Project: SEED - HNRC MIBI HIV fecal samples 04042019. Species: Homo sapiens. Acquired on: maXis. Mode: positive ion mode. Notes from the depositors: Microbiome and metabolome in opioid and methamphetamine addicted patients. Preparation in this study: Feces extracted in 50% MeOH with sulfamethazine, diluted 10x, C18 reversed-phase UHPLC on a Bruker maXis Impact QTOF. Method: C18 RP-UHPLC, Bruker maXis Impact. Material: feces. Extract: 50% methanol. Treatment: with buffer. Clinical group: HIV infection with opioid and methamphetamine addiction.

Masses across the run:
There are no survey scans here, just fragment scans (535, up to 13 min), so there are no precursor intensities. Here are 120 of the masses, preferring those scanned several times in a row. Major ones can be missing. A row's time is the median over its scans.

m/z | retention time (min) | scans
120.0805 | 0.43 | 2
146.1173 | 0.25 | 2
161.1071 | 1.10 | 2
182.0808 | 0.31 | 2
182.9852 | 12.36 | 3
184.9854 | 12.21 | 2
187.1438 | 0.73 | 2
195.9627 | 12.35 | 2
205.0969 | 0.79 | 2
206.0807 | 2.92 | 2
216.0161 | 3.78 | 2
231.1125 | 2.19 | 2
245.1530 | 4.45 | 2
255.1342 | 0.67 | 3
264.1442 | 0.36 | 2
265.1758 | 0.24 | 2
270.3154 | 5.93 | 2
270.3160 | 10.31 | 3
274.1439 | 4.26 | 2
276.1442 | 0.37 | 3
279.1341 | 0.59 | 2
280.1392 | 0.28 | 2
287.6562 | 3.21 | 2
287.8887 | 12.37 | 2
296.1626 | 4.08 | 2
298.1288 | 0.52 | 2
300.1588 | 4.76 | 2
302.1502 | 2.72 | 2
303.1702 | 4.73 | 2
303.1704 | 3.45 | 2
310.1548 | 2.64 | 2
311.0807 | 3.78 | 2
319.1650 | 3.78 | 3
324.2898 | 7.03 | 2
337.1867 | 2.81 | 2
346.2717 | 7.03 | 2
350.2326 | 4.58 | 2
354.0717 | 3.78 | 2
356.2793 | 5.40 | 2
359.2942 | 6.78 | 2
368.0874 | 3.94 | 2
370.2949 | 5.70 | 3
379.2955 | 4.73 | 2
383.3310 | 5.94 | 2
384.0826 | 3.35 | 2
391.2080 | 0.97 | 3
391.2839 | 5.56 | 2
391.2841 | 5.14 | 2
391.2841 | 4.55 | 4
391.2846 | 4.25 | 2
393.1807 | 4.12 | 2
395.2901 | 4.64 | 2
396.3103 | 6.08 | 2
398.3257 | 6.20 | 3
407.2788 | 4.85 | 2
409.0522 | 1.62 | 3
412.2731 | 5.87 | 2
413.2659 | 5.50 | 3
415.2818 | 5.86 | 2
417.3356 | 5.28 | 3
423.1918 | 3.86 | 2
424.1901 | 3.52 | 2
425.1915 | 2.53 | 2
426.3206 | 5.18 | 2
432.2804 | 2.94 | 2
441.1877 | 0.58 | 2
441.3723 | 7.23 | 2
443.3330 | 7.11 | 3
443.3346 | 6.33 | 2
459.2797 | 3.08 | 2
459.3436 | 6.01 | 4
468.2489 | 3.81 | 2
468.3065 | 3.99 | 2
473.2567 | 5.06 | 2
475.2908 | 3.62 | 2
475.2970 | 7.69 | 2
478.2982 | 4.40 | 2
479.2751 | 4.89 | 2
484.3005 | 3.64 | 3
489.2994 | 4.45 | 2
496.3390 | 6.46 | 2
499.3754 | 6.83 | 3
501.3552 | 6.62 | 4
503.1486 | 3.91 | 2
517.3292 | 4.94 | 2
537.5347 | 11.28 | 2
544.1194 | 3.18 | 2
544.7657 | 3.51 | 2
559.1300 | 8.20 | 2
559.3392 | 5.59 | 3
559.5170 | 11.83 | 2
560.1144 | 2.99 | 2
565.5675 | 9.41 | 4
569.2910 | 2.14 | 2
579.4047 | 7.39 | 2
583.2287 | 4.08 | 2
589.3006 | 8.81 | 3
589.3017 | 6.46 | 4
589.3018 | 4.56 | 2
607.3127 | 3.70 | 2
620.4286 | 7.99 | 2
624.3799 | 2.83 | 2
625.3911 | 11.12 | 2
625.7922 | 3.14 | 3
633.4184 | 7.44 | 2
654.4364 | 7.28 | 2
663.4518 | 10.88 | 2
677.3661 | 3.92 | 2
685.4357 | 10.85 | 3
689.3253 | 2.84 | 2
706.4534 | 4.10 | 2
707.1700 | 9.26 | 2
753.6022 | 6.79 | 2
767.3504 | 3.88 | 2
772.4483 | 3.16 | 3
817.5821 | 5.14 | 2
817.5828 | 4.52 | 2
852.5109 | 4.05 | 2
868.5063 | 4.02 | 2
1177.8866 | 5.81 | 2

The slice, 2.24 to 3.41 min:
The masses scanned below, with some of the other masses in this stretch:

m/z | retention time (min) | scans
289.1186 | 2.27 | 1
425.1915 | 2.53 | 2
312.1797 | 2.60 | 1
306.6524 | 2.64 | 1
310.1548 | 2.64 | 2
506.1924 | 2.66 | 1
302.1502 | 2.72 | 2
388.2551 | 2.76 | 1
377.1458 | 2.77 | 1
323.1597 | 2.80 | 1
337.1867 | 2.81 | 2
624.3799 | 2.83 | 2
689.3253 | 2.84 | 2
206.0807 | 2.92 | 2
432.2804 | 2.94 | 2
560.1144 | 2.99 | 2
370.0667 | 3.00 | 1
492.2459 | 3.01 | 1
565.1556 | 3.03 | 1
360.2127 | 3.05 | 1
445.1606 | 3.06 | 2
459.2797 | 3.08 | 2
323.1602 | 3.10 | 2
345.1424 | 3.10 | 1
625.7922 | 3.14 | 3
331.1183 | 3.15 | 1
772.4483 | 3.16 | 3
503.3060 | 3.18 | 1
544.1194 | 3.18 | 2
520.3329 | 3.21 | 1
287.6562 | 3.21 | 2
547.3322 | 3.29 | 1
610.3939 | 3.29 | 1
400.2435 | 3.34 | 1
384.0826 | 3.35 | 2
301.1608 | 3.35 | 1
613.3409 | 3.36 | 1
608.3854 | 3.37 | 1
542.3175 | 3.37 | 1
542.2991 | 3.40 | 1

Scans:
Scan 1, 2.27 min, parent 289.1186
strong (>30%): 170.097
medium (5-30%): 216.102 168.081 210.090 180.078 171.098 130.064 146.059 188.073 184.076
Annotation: Low-mass fragments fit 130.064 C9H8N+. No confident formula. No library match.

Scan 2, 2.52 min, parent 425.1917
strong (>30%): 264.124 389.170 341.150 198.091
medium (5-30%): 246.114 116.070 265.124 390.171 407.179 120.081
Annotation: Ion C20H29N2O8+, likely [M+H]+ of C20H28N2O8; structure open. Estimated probability 0.98. Likely class: Carboxylic acids and derivatives.
Annotated peaks:
m/z 116.070 C5H10NO2+
m/z 120.081 C8H10N+
m/z 198.091 C13H12NO+
m/z 246.114 C17H14N2+•
m/z 341.150 C19H21N2O4+
m/z 389.170 C20H25N2O6+ loss of 2 H2O
m/z 407.179 C20H27N2O7+ loss of H2O
Candidates for C20H28N2O8 [M+H]+, with the chance of each:
O=C(CNC(Cc1ccccc1)C(=O)N1CCCC1C(=O)O)C(O)C(O)C(O)CO (in silico), p=19%
O=C(O)C1CCCN1C(=O)C(Cc1ccccc1)NCC1(O)OC(CO)C(O)C1O (in silico), p=4%
none of these, p=77%

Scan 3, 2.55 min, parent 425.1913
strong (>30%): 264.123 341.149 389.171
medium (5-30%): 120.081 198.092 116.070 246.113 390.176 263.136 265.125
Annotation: Ion C20H29N2O8+, likely [M+H]+ of C20H28N2O8; structure open. Estimated probability 0.93. Likely class: Carboxylic acids and derivatives.
Annotated peaks:
m/z 116.070 C5H10NO2+
m/z 120.081 C8H10N+
m/z 198.092 C13H12NO+
m/z 264.123 C14H18NO4+ loss of C6H11NO4
m/z 341.149 C19H21N2O4+
m/z 389.171 C20H25N2O6+ loss of 2 H2O
Candidates for C20H28N2O8 [M+H]+, with the chance of each:
O=C(CNC(Cc1ccccc1)C(=O)N1CCCC1C(=O)O)C(O)C(O)C(O)CO (in silico), p=13%
O=C(O)C1CCCN1C(=O)C(Cc1ccccc1)NCC1(O)OC(CO)C(O)C1O (in silico), p=4%
none of these, p=83%

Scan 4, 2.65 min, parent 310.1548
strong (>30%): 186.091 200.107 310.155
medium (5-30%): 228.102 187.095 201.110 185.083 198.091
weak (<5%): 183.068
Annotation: Ion C18H20N3O2+, likely [M+H]+ of C18H19N3O2; structure open. Estimated probability 0.92. Likely class: Indoles and derivatives.
Annotated peaks:
m/z 186.091 C12H12NO+ loss of C6H8N2O
m/z 198.091 C13H12NO+ loss of C5H8N2O
m/z 200.107 C13H14NO+ loss of C5H6N2O
m/z 228.102 C14H14NO2+ loss of C4H6N2
m/z 310.155 C18H20N3O2+ precursor
Candidates for C18H19N3O2 [M+H]+, with the chance of each:
Cc1nccn1CC1CCc2c(c3cccc(O)c3n2C)C1=O, p=27%
Cc1nccn1CC1CCc2c(c3ccc(O)cc3n2C)C1=O, p=13%
Cc1nccn1CC1CCc2c(c3cc(O)ccc3n2C)C1=O, p=10%
none of these, p=50%

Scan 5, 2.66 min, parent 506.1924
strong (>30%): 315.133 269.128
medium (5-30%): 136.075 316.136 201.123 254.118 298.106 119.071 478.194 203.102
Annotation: Ion C27H28N3O7+, likely [M+H]+ of C27H27N3O7; structure open. Estimated probability 0.96. Likely class: Carboxylic acids and derivatives.
Annotated peaks:
m/z 119.071 C5H11O3+
m/z 136.075 C8H10NO+
m/z 201.123 C9H17N2O3+
m/z 203.102 C8H15N2O4+
m/z 269.128 C16H17N2O2+
m/z 298.106 C17H16NO4+
m/z 315.133 C17H19N2O4+ loss of C10H9NO3
Candidates for C27H27N3O7 [M+H]+, with the chance of each:
NC1Cc2ccc(O)c(c2)Oc2ccc(cc2)CC(C(=O)O)NC(=O)C(Cc2ccc(O)cc2)NC1=O (in silico), p=14%
NC1Cc2ccc(cc2)Oc2cc(ccc2O)CC(C(=O)O)N=C(O)C(Cc2ccc(O)cc2)N=C1O (in silico), p=3%
none of these, p=83%

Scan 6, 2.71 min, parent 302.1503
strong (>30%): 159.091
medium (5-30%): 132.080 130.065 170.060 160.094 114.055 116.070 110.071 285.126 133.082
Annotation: [M+H]+ of C16H19N3O3; probably trp-pro, NC(Cc1c[nH]c2ccccc12)C(=O)N1CCCC1C(=O)O or a near isomer. Estimated probability 0.84. Likely class: Carboxylic acids and derivatives.
Annotated peaks:
m/z 110.071 C5H8N3+ loss of C11H12O3
m/z 114.055 C5H8NO2+ loss of C11H12N2O
m/z 116.070 C5H10NO2+ loss of C11H10N2O
m/z 130.065 C9H8N+ loss of C7H12N2O3
m/z 132.080 C9H10N+ loss of C7H10N2O3
m/z 159.091 C10H11N2+ loss of C6H9NO3
m/z 170.060 C11H8NO+ loss of C5H12N2O2

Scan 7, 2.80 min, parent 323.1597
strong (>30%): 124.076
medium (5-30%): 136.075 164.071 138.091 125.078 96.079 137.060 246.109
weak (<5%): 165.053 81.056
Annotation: Tentative composition C16H23N2O5+. This ion alone may not settle the call. Estimated probability 0.72.
Annotated peaks:
m/z 124.076 C7H10NO+ loss of C9H13NO4
m/z 136.075 C8H10NO+ loss of C8H13NO4
m/z 138.091 C8H12NO+ loss of C8H11NO4
m/z 165.053 C9H9O3+ loss of C7H14N2O2

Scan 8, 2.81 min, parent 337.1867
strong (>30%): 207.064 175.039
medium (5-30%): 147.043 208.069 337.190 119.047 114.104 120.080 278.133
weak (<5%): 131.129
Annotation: Tentatively Sinapoylagmatine, COc1cc(C=CC(=O)NCCCCN=C(N)N)cc(OC)c1O (C16H24N4O4, [M+H]+). Estimated probability 0.65. Likely class: Cinnamic acids and derivatives.
Annotated peaks:
m/z 120.080 C8H10N+
m/z 131.129 C5H15N4+
m/z 147.043 C9H7O2+ loss of C7H18N4O2
m/z 175.039 C10H7O3+ loss of C6H18N4O
m/z 207.064 C11H11O4+ loss of C5H14N4
m/z 337.190 C16H25N4O4+ precursor
Candidates for C16H24N4O4 [M+H]+, with the chance of each:
Sinapoylagmatine, COc1cc(C=CC(=O)NCCCCN=C(N)N)cc(OC)c1O, p=65%
none of these, p=35%

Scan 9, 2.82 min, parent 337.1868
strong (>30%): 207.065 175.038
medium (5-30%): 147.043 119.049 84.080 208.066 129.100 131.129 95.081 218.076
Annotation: Tentatively Sinapoylagmatine, COc1cc(C=CC(=O)NCCCCN=C(N)N)cc(OC)c1O (C16H24N4O4, [M+H]+). Estimated probability 0.65. Likely class: Cinnamic acids and derivatives.
Annotated peaks:
m/z 84.080 C5H10N+
m/z 119.049 C8H7O+
m/z 131.129 C5H15N4+
m/z 147.043 C9H7O2+ loss of C7H18N4O2
m/z 175.038 C10H7O3+ loss of C6H18N4O
m/z 207.065 C11H11O4+ loss of C5H14N4
Candidates for C16H24N4O4 [M+H]+, with the chance of each:
Sinapoylagmatine, COc1cc(C=CC(=O)NCCCCN=C(N)N)cc(OC)c1O, p=65%
none of these, p=35%

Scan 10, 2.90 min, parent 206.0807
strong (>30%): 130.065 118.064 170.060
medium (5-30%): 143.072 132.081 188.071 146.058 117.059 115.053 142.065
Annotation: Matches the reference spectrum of Indolelactic acid. Formula C11H11NO3, ion [M+H]+, structure O=C(O)C(O)Cc1c[nH]c2ccccc12. Belongs to Organoheterocyclic compounds > Indoles and derivatives.
Annotated peaks:
m/z 115.053 C9H7+ loss of C2H5NO3
m/z 118.064 C8H8N+ loss of C3H4O3
m/z 130.065 C9H8N+ indolylmethyl (quinolinium)
m/z 132.081 C9H10N+ loss of C2H2O3
m/z 142.065 C10H8N+ loss of CH2O2 + H2O
m/z 143.072 C10H9N+•
m/z 170.060 C11H8NO+ loss of 2 H2O
m/z 188.071 C11H10NO2+ loss of H2O

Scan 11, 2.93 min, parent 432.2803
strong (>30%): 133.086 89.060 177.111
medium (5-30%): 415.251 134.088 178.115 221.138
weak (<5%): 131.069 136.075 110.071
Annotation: Likely Nonaethylene glycol, OCCOCCOCCOCCOCCOCCOCCOCCOCCO (C18H38O10, [M+NH4]+). Estimated probability 0.85. Likely class: Organooxygen compounds.
Annotated peaks:
m/z 89.060 C4H9O2+
m/z 133.086 C6H13O3+
m/z 177.111 C8H17O4+
m/z 221.138 C10H21O5+
m/z 415.251 C18H39O10+ loss of NH3
Candidates for C18H38O10 [M+NH4]+, with the chance of each:
Nonaethylene glycol, OCCOCCOCCOCCOCCOCCOCCOCCOCCO, p=85%
none of these, p=15%

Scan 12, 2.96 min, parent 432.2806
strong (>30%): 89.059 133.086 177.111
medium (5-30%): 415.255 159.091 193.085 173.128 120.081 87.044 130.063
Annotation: Tentative composition C18H42NO10+. A better scan would help confirm this. Estimated probability 0.78.
Annotated peaks:
m/z 87.044 C4H7O2+
m/z 89.059 C4H9O2+
m/z 120.081 C8H10N+
m/z 133.086 C6H13O3+
m/z 177.111 C8H17O4+
m/z 193.085 C11H13O3+

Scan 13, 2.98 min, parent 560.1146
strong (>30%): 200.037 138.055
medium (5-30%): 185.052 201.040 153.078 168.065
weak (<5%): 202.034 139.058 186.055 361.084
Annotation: Tentative composition C22H24F2N3O10S+. Estimated probability 0.75.
Annotated peaks:
m/z 185.052 C8H7F2N2O+

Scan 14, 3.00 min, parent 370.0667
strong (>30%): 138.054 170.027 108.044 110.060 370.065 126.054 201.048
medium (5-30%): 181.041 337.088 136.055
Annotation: Ion C15H14F2N3O4S+, likely [M+H]+ of C15H13F2N3O4S; structure open. Estimated probability 0.94. Likely class: Benzimidazoles.
Annotated peaks:
m/z 108.044 C6H6NO+
m/z 126.054 C6H8NO2+
m/z 136.055 C8H7FN+
m/z 138.054 C7H8NO2+
m/z 170.027 C7H8NO2S+
m/z 201.048 C11H9N2S+ loss of C4H5F2NO4
m/z 370.065 C15H14F2N3O4S+ precursor

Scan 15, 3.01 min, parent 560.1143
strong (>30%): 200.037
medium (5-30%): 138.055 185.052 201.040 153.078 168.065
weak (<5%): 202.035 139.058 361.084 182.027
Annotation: Tentative composition C22H24F2N3O10S+. Estimated probability 0.75.
Annotated peaks:
m/z 138.055 C7H8NO2+
m/z 185.052 C8H7F2N2O+

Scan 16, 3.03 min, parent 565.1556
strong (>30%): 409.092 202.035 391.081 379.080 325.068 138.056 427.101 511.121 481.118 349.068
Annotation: No confident formula. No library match.

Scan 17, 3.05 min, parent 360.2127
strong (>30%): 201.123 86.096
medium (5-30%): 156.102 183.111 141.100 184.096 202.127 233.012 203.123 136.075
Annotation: Ion C16H30N3O6+, likely [M+H]+ of C16H29N3O6; structure open. Estimated probability 0.90. Likely class: Polypeptides. A better scan would help confirm this.
Annotated peaks:
m/z 86.096 C5H12N+
m/z 136.075 C8H10NO+
m/z 156.102 C8H14NO2+
m/z 184.096 C9H14NO3+ loss of C7H16N2O3
m/z 201.123 C9H17N2O3+ loss of C7H13NO3
Candidates for C16H29N3O6 [M+H]+, with the chance of each:
Asp-Leu-Leu, CC(C)CC(NC(=O)C(CC(C)C)NC(=O)C(N)CC(=O)O)C(=O)O, p=6%
Asp-Ile-Leu, CCC(C)C(NC(=O)C(N)CC(=O)O)C(=O)NC(CC(C)C)C(=O)O, p=3%
Asp-Ile-Ile, CCC(C)C(NC(=O)C(NC(=O)C(N)CC(=O)O)C(C)CC)C(=O)O, p=3%
Asp-Leu-Ile, CCC(C)C(NC(=O)C(CC(C)C)NC(=O)C(N)CC(=O)O)C(=O)O, p=3%
none of these, p=85%

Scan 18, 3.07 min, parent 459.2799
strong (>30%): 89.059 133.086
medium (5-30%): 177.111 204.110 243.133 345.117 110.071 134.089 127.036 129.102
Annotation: Tentative composition C20H43O11+. This ion alone may not settle the call. Estimated probability 0.83.
Annotated peaks:
m/z 89.059 C4H9O2+
m/z 133.086 C6H13O3+
m/z 177.111 C8H17O4+

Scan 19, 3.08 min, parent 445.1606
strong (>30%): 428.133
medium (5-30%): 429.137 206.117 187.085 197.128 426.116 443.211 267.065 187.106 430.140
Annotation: Tentative composition C22H25N2O8+. Estimated probability 0.80.
Annotated peaks:
m/z 187.106 C8H15N2O3+
m/z 197.128 C10H17N2O2+
m/z 206.117 C12H16NO2+
m/z 267.065 C16H11O4+ loss of C6H14N2O4
m/z 428.133 C22H22NO8+ loss of NH3

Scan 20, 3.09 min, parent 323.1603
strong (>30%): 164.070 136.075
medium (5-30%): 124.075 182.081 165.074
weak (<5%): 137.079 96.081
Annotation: Tentative composition C16H23N2O5+. Estimated probability 0.51.
Annotated peaks:
m/z 124.075 C7H10NO+ loss of C9H13NO4
m/z 136.075 C8H10NO+ loss of C8H13NO4
m/z 164.070 C9H10NO2+ loss of C7H13NO3
m/z 182.081 C9H12NO3+ loss of C7H11NO2

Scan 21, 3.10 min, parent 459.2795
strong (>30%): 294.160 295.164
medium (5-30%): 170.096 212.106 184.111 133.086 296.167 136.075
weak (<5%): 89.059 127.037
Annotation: Ion formula C20H43O11+; adduct and structure open. A better scan would help confirm this. Much of the strong signal is not assigned to this ion.

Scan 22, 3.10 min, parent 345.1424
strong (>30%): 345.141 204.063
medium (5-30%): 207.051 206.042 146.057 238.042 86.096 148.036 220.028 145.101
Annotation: Low-mass fragments fit 145.101 C11H13+. No confident formula. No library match.

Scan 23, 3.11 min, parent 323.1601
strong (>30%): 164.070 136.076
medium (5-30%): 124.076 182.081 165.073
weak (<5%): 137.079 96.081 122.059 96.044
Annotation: Tentative composition C16H23N2O5+. Estimated probability 0.51.
Annotated peaks:
m/z 124.076 C7H10NO+ loss of C9H13NO4
m/z 136.076 C8H10NO+ loss of C8H13NO4
m/z 164.070 C9H10NO2+ loss of C7H13NO3
m/z 182.081 C9H12NO3+ loss of C7H11NO2

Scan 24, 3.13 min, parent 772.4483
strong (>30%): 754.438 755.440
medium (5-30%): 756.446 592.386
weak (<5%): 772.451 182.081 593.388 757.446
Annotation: Ion C39H66NO14+, likely [M+H]+ of C39H65NO14; structure open. Estimated probability 0.77.
Annotated peaks:
m/z 754.438 C39H64NO13+ loss of H2O
m/z 772.451 C39H66NO14+ precursor

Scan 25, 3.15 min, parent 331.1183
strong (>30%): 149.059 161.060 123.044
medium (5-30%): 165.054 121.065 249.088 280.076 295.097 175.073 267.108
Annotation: Ion C18H19O6+, likely [M+H]+ of C18H18O6; structure open. Estimated probability 0.94. Likely class: Furanoid lignans.
Annotated peaks:
m/z 121.065 C8H9O+
m/z 123.044 C7H7O2+
m/z 149.059 C9H9O2+ loss of C9H10O4
m/z 161.060 C10H9O2+ loss of C8H10O4
m/z 165.054 C9H9O3+ loss of C9H10O3
m/z 295.097 C18H15O4+ loss of 2 H2O
Candidates for C18H18O6 [M+H]+, with the chance of each:
3,4-bis[(3,4-dihydroxyphenyl)methyl]oxolan-2-one, O=C1OCC(Cc2ccc(O)c(O)c2)C1Cc1ccc(O)c(O)c1, p=13%
O=C1OCC(Cc2cc(O)cc(O)c2)C1Cc1cc(O)cc(O)c1 (in silico), p=6%
none of these, p=81%

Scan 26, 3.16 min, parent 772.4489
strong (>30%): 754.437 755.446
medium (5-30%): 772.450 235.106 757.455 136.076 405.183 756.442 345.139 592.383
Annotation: Ion C39H66NO14+, likely [M+H]+ of C39H65NO14; structure open. Estimated probability 0.73.
Annotated peaks:
m/z 136.076 C8H10NO+
m/z 345.139 C12H25O11+
m/z 405.183 C29H25O2+
m/z 592.383 C33H54NO8+ loss of C6H12O6
m/z 754.437 C39H64NO13+ loss of H2O
m/z 755.446 C39H65NO13+•
m/z 772.450 C39H66NO14+ precursor

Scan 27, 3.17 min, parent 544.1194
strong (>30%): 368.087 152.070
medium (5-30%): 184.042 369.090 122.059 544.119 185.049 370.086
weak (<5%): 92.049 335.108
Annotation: Precursor loses C6H8O6 to 368.087. Low-mass fragments fit 152.070 C8H10NO2+, 122.059 C7H8NO+. No confident formula. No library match.

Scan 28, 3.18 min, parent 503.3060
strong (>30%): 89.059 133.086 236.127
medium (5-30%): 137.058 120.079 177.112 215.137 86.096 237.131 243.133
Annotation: Low-mass fragments fit 133.086 C6H13O3+, 89.059 C4H9O2+, 86.096 C5H12N+. Possible markers: 133.086 (polyethylene glycol unit), 89.059 (polyethylene glycol unit). No confident formula. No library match.

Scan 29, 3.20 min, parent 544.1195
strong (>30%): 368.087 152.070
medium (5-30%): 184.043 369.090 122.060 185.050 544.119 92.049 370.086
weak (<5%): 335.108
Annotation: Precursor loses C6H8O6 to 368.087. Low-mass fragments fit 152.070 C8H10NO2+, 122.060 C7H8NO+, 92.049 C6H6N+. Formula candidates: C25H26N3O7S2+ 0.10. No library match.

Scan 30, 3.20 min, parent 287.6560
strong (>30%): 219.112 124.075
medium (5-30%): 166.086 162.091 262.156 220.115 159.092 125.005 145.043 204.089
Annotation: No confident formula. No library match.

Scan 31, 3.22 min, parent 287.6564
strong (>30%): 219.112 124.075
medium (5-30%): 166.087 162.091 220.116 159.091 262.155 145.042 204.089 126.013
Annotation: No confident formula. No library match.

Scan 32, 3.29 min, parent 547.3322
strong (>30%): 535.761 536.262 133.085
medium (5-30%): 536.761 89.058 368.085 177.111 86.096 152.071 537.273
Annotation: Tentative composition C24H51O13+. Much of the strong signal is not assigned to this ion.

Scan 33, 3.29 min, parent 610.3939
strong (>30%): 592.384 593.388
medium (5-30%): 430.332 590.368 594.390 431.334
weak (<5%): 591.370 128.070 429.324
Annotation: Ion C33H56NO9+, likely [M+H]+ of C33H55NO9; structure open. Estimated probability 0.97. Likely class: Steroids and steroid derivatives.
Annotated peaks:
m/z 128.070 C6H10NO2+
m/z 592.384 C33H54NO8+ loss of H2O

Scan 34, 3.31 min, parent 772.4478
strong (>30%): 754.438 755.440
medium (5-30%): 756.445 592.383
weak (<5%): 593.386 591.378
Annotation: Ion C39H66NO14+, likely [M+H]+ of C39H65NO14; structure open. Estimated probability 0.77.
Annotated peaks:
m/z 592.383 C33H54NO8+ loss of C6H12O6
m/z 754.438 C39H64NO13+ loss of H2O

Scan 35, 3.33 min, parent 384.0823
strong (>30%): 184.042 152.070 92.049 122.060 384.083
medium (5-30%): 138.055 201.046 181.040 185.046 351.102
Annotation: Ion C16H16F2N3O4S+, likely [M+H]+ of C16H15F2N3O4S; structure open. Estimated probability 0.91. Likely class: Benzimidazoles.
Annotated peaks:
m/z 92.049 C6H6N+
m/z 122.060 C7H8NO+
m/z 152.070 C8H10NO2+
m/z 184.042 C8H10NO2S+
m/z 384.083 C16H16F2N3O4S+ precursor
Candidates for C16H15F2N3O4S [M+H]+, with the chance of each:
COc1ccnc(CSn2cnc3c2CCC2=C3OC(F)(F)O2)c1OC, p=16%
COc1ccnc(CSc2nc3cc(OC(F)F)c(O)cc3[nH]2)c1OC (in silico), p=9%
Pantoprazole, COc1ccnc(CS(=O)c2nc3cc(OC(F)F)ccc3[nH]2)c1OC, p=4%
none of these, p=71%

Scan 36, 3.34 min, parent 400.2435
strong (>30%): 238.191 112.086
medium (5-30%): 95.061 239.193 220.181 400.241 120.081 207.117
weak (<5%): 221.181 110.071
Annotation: Ion C19H34N3O6+, likely [M+H]+ of C19H33N3O6; structure open. Estimated probability 0.92.
Annotated peaks:
m/z 95.061 C5H7N2+
m/z 110.071 C5H8N3+
m/z 112.086 C5H10N3+
m/z 120.081 C8H10N+
m/z 207.117 C16H15+
m/z 220.181 C13H22N3+ loss of C6H12O6
m/z 238.191 C13H24N3O+ loss of C6H10O5
m/z 400.241 C19H34N3O6+ precursor
Candidates for C19H33N3O6 [M+H]+, with the chance of each:
CCCCCCCC(=O)NCCc1cncn1C1OC(CO)C(O)C(O)C1O (in silico), p=18%
none of these, p=82%

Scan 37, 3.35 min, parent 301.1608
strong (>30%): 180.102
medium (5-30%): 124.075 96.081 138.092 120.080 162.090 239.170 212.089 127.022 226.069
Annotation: Low-mass fragments fit 96.081 C6H10N+. No confident formula. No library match.

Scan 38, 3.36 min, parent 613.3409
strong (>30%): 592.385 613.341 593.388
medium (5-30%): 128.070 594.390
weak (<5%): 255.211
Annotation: Tentative composition C26H54NaO14+. This ion alone may not settle the call. Much of the strong signal is not assigned to this ion.

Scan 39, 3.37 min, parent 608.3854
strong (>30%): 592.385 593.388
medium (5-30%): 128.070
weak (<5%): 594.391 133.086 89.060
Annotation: Tentative composition C26H58NO14+.

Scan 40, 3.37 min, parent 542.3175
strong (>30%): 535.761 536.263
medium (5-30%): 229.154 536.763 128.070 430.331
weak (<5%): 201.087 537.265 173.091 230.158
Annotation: Tentative composition C25H44N5O8+. A better scan would help confirm this. Much of the strong signal is not assigned to this ion.

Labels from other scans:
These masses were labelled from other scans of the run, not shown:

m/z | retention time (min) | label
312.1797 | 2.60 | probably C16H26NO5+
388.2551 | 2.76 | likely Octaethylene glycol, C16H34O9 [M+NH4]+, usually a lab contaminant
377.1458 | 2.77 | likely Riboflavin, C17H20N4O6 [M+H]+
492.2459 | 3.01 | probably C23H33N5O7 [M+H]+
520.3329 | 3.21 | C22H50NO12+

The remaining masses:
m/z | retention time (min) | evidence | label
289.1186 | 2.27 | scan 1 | unknown
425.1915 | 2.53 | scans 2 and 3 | probably C20H28N2O8 [M+H]+
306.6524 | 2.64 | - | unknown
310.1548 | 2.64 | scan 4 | probably C18H19N3O2 [M+H]+
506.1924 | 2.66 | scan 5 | probably C27H27N3O7 [M+H]+
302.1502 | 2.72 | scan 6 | likely trp-pro or an isomer, C16H19N3O3 [M+H]+
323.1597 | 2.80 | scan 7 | tentatively C16H23N2O5+
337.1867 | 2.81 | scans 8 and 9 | tentatively Sinapoylagmatine, C16H24N4O4 [M+H]+
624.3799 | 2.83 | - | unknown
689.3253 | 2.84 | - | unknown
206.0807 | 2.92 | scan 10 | putatively Indolelactic acid, C11H11NO3 [M+H]+
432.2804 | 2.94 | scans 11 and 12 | likely Nonaethylene glycol, C18H38O10 [M+NH4]+, usually a lab contaminant
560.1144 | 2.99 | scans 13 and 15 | tentatively C22H24F2N3O10S+
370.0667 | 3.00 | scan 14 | probably C15H13F2N3O4S [M+H]+
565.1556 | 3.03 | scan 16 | unknown
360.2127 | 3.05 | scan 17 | probably C16H29N3O6 [M+H]+
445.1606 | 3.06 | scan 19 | tentatively C22H25N2O8+
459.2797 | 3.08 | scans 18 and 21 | tentatively C20H43O11+
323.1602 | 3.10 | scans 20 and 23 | tentatively C16H23N2O5+
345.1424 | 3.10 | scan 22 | unknown
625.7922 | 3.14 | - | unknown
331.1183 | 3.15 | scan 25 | probably C18H18O6 [M+H]+
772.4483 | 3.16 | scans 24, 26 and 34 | probably C39H65NO14 [M+H]+
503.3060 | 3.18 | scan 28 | unknown
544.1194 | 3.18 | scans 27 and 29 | unknown
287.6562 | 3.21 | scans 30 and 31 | unknown
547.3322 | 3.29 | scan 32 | tentatively C24H51O13+ (the spectrum may be mixed)
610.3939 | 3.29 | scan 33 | probably C33H55NO9 [M+H]+
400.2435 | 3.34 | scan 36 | probably C19H33N3O6 [M+H]+
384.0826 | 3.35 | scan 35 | probably C16H15F2N3O4S [M+H]+
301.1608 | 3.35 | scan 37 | unknown
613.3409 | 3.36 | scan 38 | tentatively C26H54NaO14+ (the spectrum may be mixed)
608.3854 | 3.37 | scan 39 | tentatively C26H58NO14+
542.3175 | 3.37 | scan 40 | tentatively C25H44N5O8+ (the spectrum may be mixed)
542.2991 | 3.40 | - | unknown